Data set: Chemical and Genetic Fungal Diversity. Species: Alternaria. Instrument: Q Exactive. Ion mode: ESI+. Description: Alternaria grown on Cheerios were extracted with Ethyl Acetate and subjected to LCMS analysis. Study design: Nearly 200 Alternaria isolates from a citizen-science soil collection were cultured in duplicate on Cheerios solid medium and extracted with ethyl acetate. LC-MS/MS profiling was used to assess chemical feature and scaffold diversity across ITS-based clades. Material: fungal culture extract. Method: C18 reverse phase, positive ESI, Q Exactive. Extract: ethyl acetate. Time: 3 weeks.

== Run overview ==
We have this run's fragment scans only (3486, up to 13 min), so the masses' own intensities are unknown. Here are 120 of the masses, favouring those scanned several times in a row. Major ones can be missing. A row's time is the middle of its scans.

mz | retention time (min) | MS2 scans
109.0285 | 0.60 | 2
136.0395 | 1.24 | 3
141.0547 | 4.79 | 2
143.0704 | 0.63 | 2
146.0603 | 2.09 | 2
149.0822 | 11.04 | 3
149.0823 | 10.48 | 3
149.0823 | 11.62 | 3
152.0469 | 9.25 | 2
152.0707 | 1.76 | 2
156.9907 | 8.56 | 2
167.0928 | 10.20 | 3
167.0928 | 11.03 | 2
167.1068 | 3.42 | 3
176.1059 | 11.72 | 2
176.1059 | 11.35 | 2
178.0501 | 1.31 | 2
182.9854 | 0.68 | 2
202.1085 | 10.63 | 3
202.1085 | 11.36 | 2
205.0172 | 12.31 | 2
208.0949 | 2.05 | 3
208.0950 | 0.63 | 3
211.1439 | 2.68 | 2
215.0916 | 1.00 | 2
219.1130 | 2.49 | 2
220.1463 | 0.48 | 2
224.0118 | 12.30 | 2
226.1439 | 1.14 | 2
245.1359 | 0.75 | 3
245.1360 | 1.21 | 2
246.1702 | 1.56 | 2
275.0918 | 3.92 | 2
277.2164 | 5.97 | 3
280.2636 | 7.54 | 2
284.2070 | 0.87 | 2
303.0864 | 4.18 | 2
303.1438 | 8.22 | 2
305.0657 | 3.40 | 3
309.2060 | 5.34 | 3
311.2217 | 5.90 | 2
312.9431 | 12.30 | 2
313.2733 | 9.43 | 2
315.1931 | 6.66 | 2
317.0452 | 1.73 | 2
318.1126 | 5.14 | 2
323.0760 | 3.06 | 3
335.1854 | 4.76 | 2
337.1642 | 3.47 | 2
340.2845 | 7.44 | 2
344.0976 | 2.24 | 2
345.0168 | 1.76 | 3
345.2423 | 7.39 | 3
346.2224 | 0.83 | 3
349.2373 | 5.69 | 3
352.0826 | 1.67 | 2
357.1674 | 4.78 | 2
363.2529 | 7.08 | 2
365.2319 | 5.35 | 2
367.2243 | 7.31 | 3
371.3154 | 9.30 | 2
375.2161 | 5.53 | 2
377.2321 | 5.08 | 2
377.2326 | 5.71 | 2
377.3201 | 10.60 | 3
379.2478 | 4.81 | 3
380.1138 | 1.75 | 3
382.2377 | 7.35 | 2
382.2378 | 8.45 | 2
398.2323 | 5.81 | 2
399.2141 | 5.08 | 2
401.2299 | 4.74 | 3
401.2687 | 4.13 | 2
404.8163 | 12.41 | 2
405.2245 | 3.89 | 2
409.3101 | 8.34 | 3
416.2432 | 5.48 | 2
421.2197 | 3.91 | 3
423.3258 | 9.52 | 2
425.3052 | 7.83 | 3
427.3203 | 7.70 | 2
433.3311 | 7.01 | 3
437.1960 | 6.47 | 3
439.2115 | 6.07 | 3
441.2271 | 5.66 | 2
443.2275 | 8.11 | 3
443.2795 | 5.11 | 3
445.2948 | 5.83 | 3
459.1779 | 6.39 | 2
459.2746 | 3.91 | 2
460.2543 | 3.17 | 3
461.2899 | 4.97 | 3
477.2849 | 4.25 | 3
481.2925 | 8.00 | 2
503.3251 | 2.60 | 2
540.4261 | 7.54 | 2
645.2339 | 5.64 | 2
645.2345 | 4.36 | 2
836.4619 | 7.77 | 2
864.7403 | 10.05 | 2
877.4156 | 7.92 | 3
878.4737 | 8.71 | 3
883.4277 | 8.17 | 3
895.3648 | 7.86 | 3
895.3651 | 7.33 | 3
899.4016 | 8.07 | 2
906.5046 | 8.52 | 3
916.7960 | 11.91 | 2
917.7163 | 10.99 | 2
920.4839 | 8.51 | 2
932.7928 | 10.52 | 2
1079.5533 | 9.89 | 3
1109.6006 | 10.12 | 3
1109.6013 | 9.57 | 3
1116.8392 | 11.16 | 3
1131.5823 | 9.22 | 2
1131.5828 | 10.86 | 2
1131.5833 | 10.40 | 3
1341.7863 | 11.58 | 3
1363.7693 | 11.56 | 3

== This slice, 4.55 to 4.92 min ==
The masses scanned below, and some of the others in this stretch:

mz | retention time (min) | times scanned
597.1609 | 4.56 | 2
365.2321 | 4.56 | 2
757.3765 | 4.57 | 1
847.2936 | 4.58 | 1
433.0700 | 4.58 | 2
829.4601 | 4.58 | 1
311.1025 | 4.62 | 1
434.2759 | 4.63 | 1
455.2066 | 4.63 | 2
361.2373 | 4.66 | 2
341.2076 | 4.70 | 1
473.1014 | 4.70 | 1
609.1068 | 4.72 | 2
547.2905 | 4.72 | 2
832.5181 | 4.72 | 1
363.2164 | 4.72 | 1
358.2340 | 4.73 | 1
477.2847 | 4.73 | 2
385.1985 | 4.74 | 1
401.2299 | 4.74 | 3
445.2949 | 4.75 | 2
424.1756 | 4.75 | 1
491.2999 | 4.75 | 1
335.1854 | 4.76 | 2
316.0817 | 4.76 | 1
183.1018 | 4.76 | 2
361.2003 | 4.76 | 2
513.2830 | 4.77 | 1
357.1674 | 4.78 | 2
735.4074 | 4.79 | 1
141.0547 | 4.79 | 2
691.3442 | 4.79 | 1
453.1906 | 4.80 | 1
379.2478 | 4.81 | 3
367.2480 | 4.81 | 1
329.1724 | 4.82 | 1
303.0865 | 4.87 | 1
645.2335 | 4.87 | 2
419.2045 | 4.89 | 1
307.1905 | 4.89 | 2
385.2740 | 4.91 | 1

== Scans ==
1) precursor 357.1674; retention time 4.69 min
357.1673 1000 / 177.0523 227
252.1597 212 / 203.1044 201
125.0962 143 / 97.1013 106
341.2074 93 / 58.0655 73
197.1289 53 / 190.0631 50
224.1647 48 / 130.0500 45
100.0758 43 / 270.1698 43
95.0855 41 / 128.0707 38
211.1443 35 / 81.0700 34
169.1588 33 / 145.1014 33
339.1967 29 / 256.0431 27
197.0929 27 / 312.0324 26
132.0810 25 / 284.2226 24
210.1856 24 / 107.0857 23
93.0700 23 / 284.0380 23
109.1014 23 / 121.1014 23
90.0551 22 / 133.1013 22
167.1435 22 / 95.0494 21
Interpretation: Ion C19H26NaO5+, likely [M+Na]+ of C19H26O5; structure open. This scan alone may not settle the call.
Annotated peaks:
81.0700 = C6H9+
93.0700 = C7H9+
95.0494 = C6H7O+
95.0855 = C7H11+
97.1013 = C7H13+
107.0857 = C8H11+
109.1014 = C8H13+
121.1014 = C9H13+
125.0962 = C8H13O+
133.1013 = C10H13+
145.1014 = C11H13+
167.1435 = C11H19O+
169.1588 = C11H21O+
177.0523 = C8H10NaO3+
190.0631 = C11H10O3+•
197.0929 = C12H14NaO+
203.1044 = C11H16NaO2+
357.1673 = C19H26NaO5+ (precursor)

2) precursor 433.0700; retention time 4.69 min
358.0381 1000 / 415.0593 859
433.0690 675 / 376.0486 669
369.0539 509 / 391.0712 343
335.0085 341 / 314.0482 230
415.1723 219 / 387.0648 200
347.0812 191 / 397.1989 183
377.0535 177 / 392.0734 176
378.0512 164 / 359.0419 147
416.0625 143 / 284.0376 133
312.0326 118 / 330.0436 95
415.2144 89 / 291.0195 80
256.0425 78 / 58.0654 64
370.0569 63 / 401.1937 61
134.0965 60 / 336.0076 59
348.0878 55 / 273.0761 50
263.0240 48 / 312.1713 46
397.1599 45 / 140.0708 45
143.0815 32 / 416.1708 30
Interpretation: Neutral losses: H2O to 415.0593, CH2O2 to 387.0648, CH2O2 + H2O to 369.0539, C2H5NO2 to 358.0381. Candidate ion formulas, none certain: C19H17N2O8S+, score 0.77. Top candidate: [M+H]+ of C19H16N2O8S. Under C19H17N2O8S+: peaks explained: 415.0593 C19H15N2O7S+, 387.0648 C18H15N2O6S+, 376.0486 C17H14NO7S+, 369.0539 C18H13N2O5S+, 358.0381 C17H12NO6S+, 330.0436 C16H12NO5S+, 314.0482 C16H12NO4S+, 312.0326 C16H10NO4S+, 284.0376 C15H10NO3S+, 273.0761 C15H13O5+, 256.0425 C14H10NO2S+, 140.0708 C7H10NO2+, 134.0965 C9H12N+, 58.0654 C3H8N+. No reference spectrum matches.

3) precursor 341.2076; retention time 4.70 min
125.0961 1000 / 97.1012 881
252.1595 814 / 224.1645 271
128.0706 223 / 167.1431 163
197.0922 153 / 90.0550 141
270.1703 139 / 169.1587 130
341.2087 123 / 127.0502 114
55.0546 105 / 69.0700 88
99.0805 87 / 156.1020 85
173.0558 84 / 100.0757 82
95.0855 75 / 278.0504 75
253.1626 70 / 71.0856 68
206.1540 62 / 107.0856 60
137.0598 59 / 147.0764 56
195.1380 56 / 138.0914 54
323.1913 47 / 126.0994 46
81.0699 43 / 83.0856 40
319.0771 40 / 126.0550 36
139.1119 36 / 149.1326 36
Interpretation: Ion formula probably C17H29N2O5+.
Annotated peaks:
55.0546 = C4H7+
69.0700 = C5H9+
71.0856 = C5H11+
81.0699 = C6H9+
83.0856 = C6H11+
90.0550 = C3H8NO2+
95.0855 = C7H11+
97.1012 = C7H13+
99.0805 = C6H11O+
100.0757 = C5H10NO+
107.0856 = C8H11+
125.0961 = C8H13O+
127.0502 = C5H7N2O2+
128.0706 = C6H10NO2+
137.0598 = C8H9O2+
138.0914 = C8H12NO+
147.0764 = C5H11N2O3+
156.1020 = C8H14NO2+
167.1431 = C11H19O+
169.1587 = C11H21O+
173.0558 = C6H9N2O4+
195.1380 = C12H19O2+
197.0922 = C9H13N2O3+
206.1540 = C13H20NO+
224.1645 = C13H22NO2+
252.1595 = C14H22NO3+ loss of C3H7NO2
270.1703 = C14H24NO4+ loss of C3H5NO
341.2087 = C17H29N2O5+ (precursor)

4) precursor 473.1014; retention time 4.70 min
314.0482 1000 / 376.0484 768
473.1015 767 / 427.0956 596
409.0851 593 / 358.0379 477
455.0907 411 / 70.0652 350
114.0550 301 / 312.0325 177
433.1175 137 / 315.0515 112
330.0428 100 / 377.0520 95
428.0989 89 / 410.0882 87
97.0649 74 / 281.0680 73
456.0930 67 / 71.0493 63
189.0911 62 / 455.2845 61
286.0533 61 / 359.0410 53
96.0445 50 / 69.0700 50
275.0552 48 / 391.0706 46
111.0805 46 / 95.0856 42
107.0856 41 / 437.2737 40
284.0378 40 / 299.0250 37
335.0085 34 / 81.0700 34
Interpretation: Ion C22H21N2O8S+, likely [M+H]+ of C22H20N2O8S; structure open.
Annotated peaks:
69.0700 = C5H9+
70.0652 = C4H8N+
71.0493 = C4H7O+
95.0856 = C7H11+
96.0445 = C5H6NO+
97.0649 = C6H9O+
107.0856 = C8H11+
111.0805 = C7H11O+
114.0550 = C5H8NO2+
189.0911 = C12H13O2+
286.0533 = C15H12NO3S+
312.0325 = C16H10NO4S+
314.0482 = C16H12NO4S+
330.0428 = C16H12NO5S+
358.0379 = C17H12NO6S+
376.0484 = C17H14NO7S+ loss of C5H7NO
409.0851 = C21H17N2O5S+ loss of CH2O2 + H2O
427.0956 = C21H19N2O6S+ loss of CH2O2
455.0907 = C22H19N2O7S+ loss of H2O
473.1015 = C22H21N2O8S+ (precursor)

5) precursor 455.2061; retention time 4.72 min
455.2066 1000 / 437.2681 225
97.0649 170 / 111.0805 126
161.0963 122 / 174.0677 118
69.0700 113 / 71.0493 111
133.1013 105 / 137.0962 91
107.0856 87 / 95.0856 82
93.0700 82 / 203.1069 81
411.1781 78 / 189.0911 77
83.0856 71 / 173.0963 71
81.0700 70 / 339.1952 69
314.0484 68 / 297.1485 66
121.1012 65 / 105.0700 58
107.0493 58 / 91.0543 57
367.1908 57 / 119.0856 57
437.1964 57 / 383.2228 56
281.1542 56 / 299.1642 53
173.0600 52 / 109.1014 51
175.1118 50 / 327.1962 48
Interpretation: Ion C26H31O7+, likely [M+H]+ of C26H30O7; structure open. This scan alone may not settle the call.
Annotated peaks:
69.0700 = C5H9+
71.0493 = C4H7O+
81.0700 = C6H9+
83.0856 = C6H11+
91.0543 = C7H7+
93.0700 = C7H9+
95.0856 = C7H11+
97.0649 = C6H9O+
105.0700 = C8H9+
107.0493 = C7H7O+
107.0856 = C8H11+
109.1014 = C8H13+
111.0805 = C7H11O+
119.0856 = C9H11+
121.1012 = C9H13+
133.1013 = C10H13+
137.0962 = C9H13O+
161.0963 = C11H13O+
173.0600 = C11H9O2+
173.0963 = C12H13O+
174.0677 = C11H10O2+•
175.1118 = C12H15O+
189.0911 = C12H13O2+
203.1069 = C13H15O2+
281.1542 = C19H21O2+
297.1485 = C19H21O3+
299.1642 = C19H23O3+
327.1962 = C21H27O3+
339.1952 = C22H27O3+
367.1908 = C23H27O4+ loss of C3H4O3
383.2228 = C24H31O4+ loss of C2O3
437.1964 = C26H29O6+ loss of H2O
455.2066 = C26H31O7+ (precursor)

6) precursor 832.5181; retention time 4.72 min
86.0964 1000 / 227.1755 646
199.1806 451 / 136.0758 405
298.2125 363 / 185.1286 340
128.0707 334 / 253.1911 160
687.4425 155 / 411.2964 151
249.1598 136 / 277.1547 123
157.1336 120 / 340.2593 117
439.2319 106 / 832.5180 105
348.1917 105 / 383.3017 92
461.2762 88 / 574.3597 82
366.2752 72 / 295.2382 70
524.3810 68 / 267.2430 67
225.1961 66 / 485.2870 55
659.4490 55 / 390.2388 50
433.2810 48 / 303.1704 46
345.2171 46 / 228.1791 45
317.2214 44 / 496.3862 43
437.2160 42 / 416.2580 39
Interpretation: Ion formula probably C42H70N7O10+.
Annotated peaks:
86.0964 = C5H12N+
128.0707 = C6H10NO2+
136.0758 = C8H10NO+
157.1336 = C8H17N2O+
185.1286 = C9H17N2O2+
199.1806 = C11H23N2O+
225.1961 = C13H25N2O+
227.1755 = C12H23N2O2+
249.1598 = C14H21N2O2+
253.1911 = C14H25N2O2+
267.2430 = C16H31N2O+
277.1547 = C15H21N2O3+
295.2382 = C17H31N2O2+
298.2125 = C15H28N3O3+
303.1704 = C17H23N2O3+
340.2593 = C18H34N3O3+
345.2171 = C20H29N2O3+
348.1917 = C18H26N3O4+
366.2752 = C20H36N3O3+
383.3017 = C20H39N4O3+
390.2388 = C21H32N3O4+
439.2319 = C23H35O8+
687.4425 = C36H59N6O7+
832.5180 = C42H70N7O10+ (precursor)

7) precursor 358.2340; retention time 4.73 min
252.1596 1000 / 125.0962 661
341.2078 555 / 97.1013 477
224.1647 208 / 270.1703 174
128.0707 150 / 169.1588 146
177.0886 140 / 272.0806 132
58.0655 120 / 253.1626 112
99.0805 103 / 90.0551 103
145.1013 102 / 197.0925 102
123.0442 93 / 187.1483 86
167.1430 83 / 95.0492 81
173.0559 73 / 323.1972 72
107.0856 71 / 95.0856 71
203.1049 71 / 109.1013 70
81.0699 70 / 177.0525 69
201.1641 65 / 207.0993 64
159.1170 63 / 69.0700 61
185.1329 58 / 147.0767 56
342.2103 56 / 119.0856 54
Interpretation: Ion C17H32N3O5+, likely [M+NH4]+ of C17H28N2O5; structure open.
Annotated peaks:
58.0655 = C3H8N+
69.0700 = C5H9+
81.0699 = C6H9+
90.0551 = C3H8NO2+
95.0492 = C6H7O+
95.0856 = C7H11+
97.1013 = C7H13+
99.0805 = C6H11O+
107.0856 = C8H11+
109.1013 = C8H13+
119.0856 = C9H11+
123.0442 = C7H7O2+
125.0962 = C8H13O+
128.0707 = C6H10NO2+
145.1013 = C11H13+
147.0767 = C5H11N2O3+
159.1170 = C12H15+
167.1430 = C11H19O+
169.1588 = C11H21O+
173.0559 = C6H9N2O4+
185.1329 = C14H17+
187.1483 = C14H19+
197.0925 = C9H13N2O3+
201.1641 = C15H21+
224.1647 = C13H22NO2+
252.1596 = C14H22NO3+
270.1703 = C14H24NO4+ loss of C3H8N2O
323.1972 = C17H27N2O4+ loss of H2O + NH3
341.2078 = C17H29N2O5+ loss of NH3

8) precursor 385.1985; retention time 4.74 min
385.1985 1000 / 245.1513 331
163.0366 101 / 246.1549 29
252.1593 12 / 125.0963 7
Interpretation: Ion C21H30NaO5+, likely [M+Na]+ of C21H30O5; structure open.
Structure candidates for C21H30O5 [M+Na]+, most likely first:
Talarolutin A, CC1CC(=O)C2=C(O1)OC1(C)CCC3C(C)(C)C(O)CC(=O)C3(C)C1C2, p=0.06
CC1CC(=O)C2=C(O1)OC1(C)CCC3(O)C(C)(C)CCC(=O)C3(C)C1C2, p=0.04
none of these, p=0.90
Annotated peaks:
163.0366 = C7H8NaO3+
245.1513 = C14H22NaO2+
385.1985 = C21H30NaO5+ (precursor)

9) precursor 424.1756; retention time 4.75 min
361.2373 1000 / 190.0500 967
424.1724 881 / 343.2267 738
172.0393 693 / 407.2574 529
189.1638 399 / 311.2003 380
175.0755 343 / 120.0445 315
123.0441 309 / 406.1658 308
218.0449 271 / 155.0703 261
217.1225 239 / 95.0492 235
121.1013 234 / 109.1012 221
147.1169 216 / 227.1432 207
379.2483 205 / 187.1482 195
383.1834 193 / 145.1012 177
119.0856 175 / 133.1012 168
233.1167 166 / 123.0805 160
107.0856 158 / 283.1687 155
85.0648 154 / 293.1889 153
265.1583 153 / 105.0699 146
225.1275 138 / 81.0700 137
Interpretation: Neutral losses: H2O to 406.1658. Fragments with one fitting formula: 155.0703 C8H11O3+, 147.1169 C11H15+, 145.1012 C11H13+, 133.1012 C10H13+, 123.0805 C8H11O+, 123.0441 C7H7O2+, 121.1013 C9H13+, 119.0856 C9H11+, 109.1012 C8H13+, 107.0856 C8H11+, 105.0699 C8H9+, 95.0492 C6H7O+, 85.0648 C5H9O+, 81.0700 C6H9+. No formula scored well. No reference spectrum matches.

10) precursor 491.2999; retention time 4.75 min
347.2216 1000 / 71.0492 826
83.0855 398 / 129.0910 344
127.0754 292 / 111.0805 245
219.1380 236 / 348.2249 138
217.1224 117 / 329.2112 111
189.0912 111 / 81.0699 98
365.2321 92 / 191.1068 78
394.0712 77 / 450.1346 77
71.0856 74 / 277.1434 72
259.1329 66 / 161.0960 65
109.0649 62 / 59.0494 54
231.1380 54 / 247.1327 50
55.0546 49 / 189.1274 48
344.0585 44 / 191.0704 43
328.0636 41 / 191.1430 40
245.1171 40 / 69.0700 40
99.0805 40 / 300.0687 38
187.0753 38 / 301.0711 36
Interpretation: Ion formula probably C28H43O7+.
Annotated peaks:
55.0546 = C4H7+
59.0494 = C3H7O+
71.0492 = C4H7O+
71.0856 = C5H11+
81.0699 = C6H9+
83.0855 = C6H11+
109.0649 = C7H9O+
111.0805 = C7H11O+
127.0754 = C7H11O2+
129.0910 = C7H13O2+
161.0960 = C11H13O+
189.0912 = C12H13O2+
189.1274 = C13H17O+
191.0704 = C11H11O3+
191.1068 = C12H15O2+
191.1430 = C13H19O+
217.1224 = C14H17O2+
219.1380 = C14H19O2+
231.1380 = C15H19O2+
245.1171 = C15H17O3+
247.1327 = C15H19O3+
259.1329 = C16H19O3+
277.1434 = C16H21O4+
329.2112 = C21H29O3+
347.2216 = C21H31O4+
365.2321 = C21H33O5+

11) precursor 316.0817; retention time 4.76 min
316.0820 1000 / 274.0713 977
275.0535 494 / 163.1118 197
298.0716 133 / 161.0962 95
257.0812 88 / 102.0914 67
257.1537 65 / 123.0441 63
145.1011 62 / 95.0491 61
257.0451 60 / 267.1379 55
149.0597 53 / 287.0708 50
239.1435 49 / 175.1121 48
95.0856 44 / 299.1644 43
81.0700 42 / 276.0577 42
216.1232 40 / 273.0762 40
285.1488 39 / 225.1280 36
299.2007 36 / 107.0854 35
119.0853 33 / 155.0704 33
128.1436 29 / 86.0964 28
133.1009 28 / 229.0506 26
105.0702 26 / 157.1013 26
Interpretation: Ion formula probably C16H14NO6+.
Annotated peaks:
81.0700 = C6H9+
95.0491 = C6H7O+
123.0441 = C7H7O2+
149.0597 = C9H9O2+
257.0451 = C14H9O5+ loss of C2H5NO
257.0812 = C15H13O4+ loss of CHNO2
273.0762 = C15H13O5+ loss of HNCO
274.0713 = C14H12NO5+ loss of C2H2O
298.0716 = C16H12NO5+ loss of H2O
316.0820 = C16H14NO6+ (precursor)

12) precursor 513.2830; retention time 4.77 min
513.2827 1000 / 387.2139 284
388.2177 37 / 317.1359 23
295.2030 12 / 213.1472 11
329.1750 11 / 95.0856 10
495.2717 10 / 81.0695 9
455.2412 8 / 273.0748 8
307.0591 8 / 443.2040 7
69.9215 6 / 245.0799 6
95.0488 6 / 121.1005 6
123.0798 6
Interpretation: Ion C28H42NaO7+, likely [M+Na]+ of C28H42O7; structure open.
Annotated peaks:
295.2030 = C19H28NaO+
317.1359 = C16H22NaO5+
387.2139 = C21H32NaO5+
513.2827 = C28H42NaO7+ (precursor)

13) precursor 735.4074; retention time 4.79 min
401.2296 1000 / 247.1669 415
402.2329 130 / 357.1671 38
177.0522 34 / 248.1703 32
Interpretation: Ion C41H60NaO10+, likely [M+Na]+ of C41H60O10; structure open. Another ion of the same compound would help confirm this.
Annotated peaks:
247.1669 = C14H24NaO2+
401.2296 = C22H34NaO5+

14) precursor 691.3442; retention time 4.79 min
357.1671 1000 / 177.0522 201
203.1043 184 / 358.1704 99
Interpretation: Comes out with scan 1, and together they fit one molecule, C19H26O5, as [M+Na]+ there and [2M+Na]+ here. From this scan alone: Candidate ion formulas, none certain: C38H52NaO10+, score 0.27. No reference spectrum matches.

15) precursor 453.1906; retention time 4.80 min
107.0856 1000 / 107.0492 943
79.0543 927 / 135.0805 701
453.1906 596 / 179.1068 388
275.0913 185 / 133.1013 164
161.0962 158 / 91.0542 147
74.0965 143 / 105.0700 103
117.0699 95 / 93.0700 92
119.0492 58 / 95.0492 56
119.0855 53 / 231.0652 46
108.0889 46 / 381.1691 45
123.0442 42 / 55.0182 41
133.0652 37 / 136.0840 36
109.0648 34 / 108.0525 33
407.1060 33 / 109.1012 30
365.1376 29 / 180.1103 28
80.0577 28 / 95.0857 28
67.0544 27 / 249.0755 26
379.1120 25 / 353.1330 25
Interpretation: Ion formula probably C26H29O7+.
Annotated peaks:
55.0182 = C3H3O+
79.0543 = C6H7+
91.0542 = C7H7+
93.0700 = C7H9+
95.0492 = C6H7O+
105.0700 = C8H9+
107.0492 = C7H7O+
107.0856 = C8H11+
117.0699 = C9H9+
119.0492 = C8H7O+
119.0855 = C9H11+
123.0442 = C7H7O2+
133.1013 = C10H13+
135.0805 = C9H11O+
161.0962 = C11H13O+
179.1068 = C11H15O2+
231.0652 = C13H11O4+
275.0913 = C15H15O5+
381.1691 = C23H25O5+ loss of C3H4O2
453.1906 = C26H29O7+ (precursor)

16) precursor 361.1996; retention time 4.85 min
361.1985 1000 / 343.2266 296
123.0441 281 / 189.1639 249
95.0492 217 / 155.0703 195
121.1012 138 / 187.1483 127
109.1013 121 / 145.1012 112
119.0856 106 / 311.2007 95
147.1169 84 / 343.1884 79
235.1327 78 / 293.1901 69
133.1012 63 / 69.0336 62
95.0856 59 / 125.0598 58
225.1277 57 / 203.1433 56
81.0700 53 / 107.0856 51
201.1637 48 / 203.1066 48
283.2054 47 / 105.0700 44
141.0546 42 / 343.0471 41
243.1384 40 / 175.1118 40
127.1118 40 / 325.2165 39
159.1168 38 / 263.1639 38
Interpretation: Neutral losses: H2O to 343.1884. Fragments with one fitting formula: 159.1168 C12H15+, 155.0703 C8H11O3+, 147.1169 C11H15+, 145.1012 C11H13+, 141.0546 C7H9O3+, 133.1012 C10H13+, 127.1118 C8H15O+, 125.0598 C7H9O2+, 123.0441 C7H7O2+, 121.1012 C9H13+, 119.0856 C9H11+, 109.1013 C8H13+, 107.0856 C8H11+, 105.0700 C8H9+, 95.0856 C7H11+, 95.0492 C6H7O+, 81.0700 C6H9+, 69.0336 C4H5O+. No formula scored well. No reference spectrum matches.

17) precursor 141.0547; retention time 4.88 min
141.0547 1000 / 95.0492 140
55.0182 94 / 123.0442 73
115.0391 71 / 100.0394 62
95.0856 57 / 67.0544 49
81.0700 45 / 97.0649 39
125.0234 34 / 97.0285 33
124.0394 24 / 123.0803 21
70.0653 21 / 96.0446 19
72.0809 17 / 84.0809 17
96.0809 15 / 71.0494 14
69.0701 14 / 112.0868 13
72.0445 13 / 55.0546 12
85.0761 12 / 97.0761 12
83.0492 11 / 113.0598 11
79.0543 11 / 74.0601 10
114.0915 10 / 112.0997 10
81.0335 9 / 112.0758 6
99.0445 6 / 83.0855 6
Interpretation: Neutral losses: H2O to 123.0442, CO2 to 97.0649, CH2O2 to 95.0492, C2H2O3 to 67.0544. Fragments with one fitting formula: 125.0234 C6H5O3+, 123.0442 C7H7O2+, 115.0391 C5H7O3+, 113.0598 C6H9O2+, 100.0394 C4H6NO2+, 97.0649 C6H9O+, 97.0285 C5H5O2+, 96.0446 C5H6NO+, 95.0492 C6H7O+, 83.0492 C5H7O+, 81.0700 C6H9+, 81.0335 C5H5O+, 79.0543 C6H7+, 72.0445 C3H6NO+, 71.0494 C4H7O+, 69.0701 C5H9+, 67.0544 C5H7+, 55.0546 C4H7+, 55.0182 C3H3O+. No formula scored well. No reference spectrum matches.

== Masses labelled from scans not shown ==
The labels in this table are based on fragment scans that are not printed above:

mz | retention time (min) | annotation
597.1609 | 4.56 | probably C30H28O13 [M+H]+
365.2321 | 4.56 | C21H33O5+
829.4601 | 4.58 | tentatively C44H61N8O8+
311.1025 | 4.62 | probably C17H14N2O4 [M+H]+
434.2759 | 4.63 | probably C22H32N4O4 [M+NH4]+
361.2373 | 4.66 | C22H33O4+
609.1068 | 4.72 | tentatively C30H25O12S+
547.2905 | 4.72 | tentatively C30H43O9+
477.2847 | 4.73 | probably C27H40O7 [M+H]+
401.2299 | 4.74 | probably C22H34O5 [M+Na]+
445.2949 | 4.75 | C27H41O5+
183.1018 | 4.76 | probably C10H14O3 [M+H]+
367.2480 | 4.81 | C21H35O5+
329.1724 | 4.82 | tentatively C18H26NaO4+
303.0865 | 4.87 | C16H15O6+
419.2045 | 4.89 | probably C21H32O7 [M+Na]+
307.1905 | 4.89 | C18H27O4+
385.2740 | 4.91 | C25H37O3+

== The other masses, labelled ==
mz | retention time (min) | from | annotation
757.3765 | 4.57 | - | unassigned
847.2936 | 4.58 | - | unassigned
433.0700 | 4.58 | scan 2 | unassigned
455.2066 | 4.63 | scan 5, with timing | probably C26H30O7 [M+H]+, though it may just be [M+K]+ of the molecule that gives 434.2759 (C22H32N4O4)
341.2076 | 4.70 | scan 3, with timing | probably [M+H]+ of the molecule that gives 358.2340 (C17H28N2O5)
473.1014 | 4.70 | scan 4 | probably C22H20N2O8S [M+H]+
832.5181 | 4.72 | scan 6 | tentatively C42H70N7O10+
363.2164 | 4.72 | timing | probably [M+H]+ of the molecule that gives 385.1985 (C21H30O5)
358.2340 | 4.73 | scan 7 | probably C17H28N2O5 [M+NH4]+
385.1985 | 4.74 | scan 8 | probably C21H30O5 [M+Na]+
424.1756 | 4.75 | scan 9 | unassigned
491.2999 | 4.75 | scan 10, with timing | probably [M+H]+ of the molecule that gives 513.2830 (C28H42O7)
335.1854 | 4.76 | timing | probably [M+H]+ of the molecule that gives 357.1674 (C19H26O5)
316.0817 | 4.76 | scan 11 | tentatively C16H14NO6+
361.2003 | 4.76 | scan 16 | unassigned
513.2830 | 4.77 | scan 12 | probably C28H42O7 [M+Na]+
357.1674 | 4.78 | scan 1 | probably C19H26O5 [M+Na]+
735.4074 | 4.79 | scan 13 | probably C41H60O10 [M+Na]+
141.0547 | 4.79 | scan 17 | unassigned
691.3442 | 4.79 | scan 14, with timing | probably [2M+Na]+ of the molecule that gives 357.1674 (C19H26O5)
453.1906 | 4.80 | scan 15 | tentatively C26H29O7+
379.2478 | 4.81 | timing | probably [M+H]+ of the molecule that gives 401.2299 (C22H34O5)
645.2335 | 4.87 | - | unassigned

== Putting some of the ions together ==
- At 4.73 min, 2 masses probably come from one molecule, C17H28N2O5: 358.2340 [M+NH4]+ and 341.2076 [M+H]+.
- At 4.74 min, 2 masses probably come from one molecule, C21H30O5: 385.1985 [M+Na]+ and 363.2164 [M+H]+.
- At 4.74 min, 2 masses probably come from one molecule, C22H34O5: 401.2299 [M+Na]+ and 379.2478 [M+H]+.
- At 4.77 min, 2 masses probably come from one molecule, C28H42O7: 513.2830 [M+Na]+ and 491.2999 [M+H]+.
- At 4.78 min, 3 masses probably come from one molecule, C19H26O5: 357.1674 [M+Na]+, 335.1854 [M+H]+ and 691.3442 [2M+Na]+.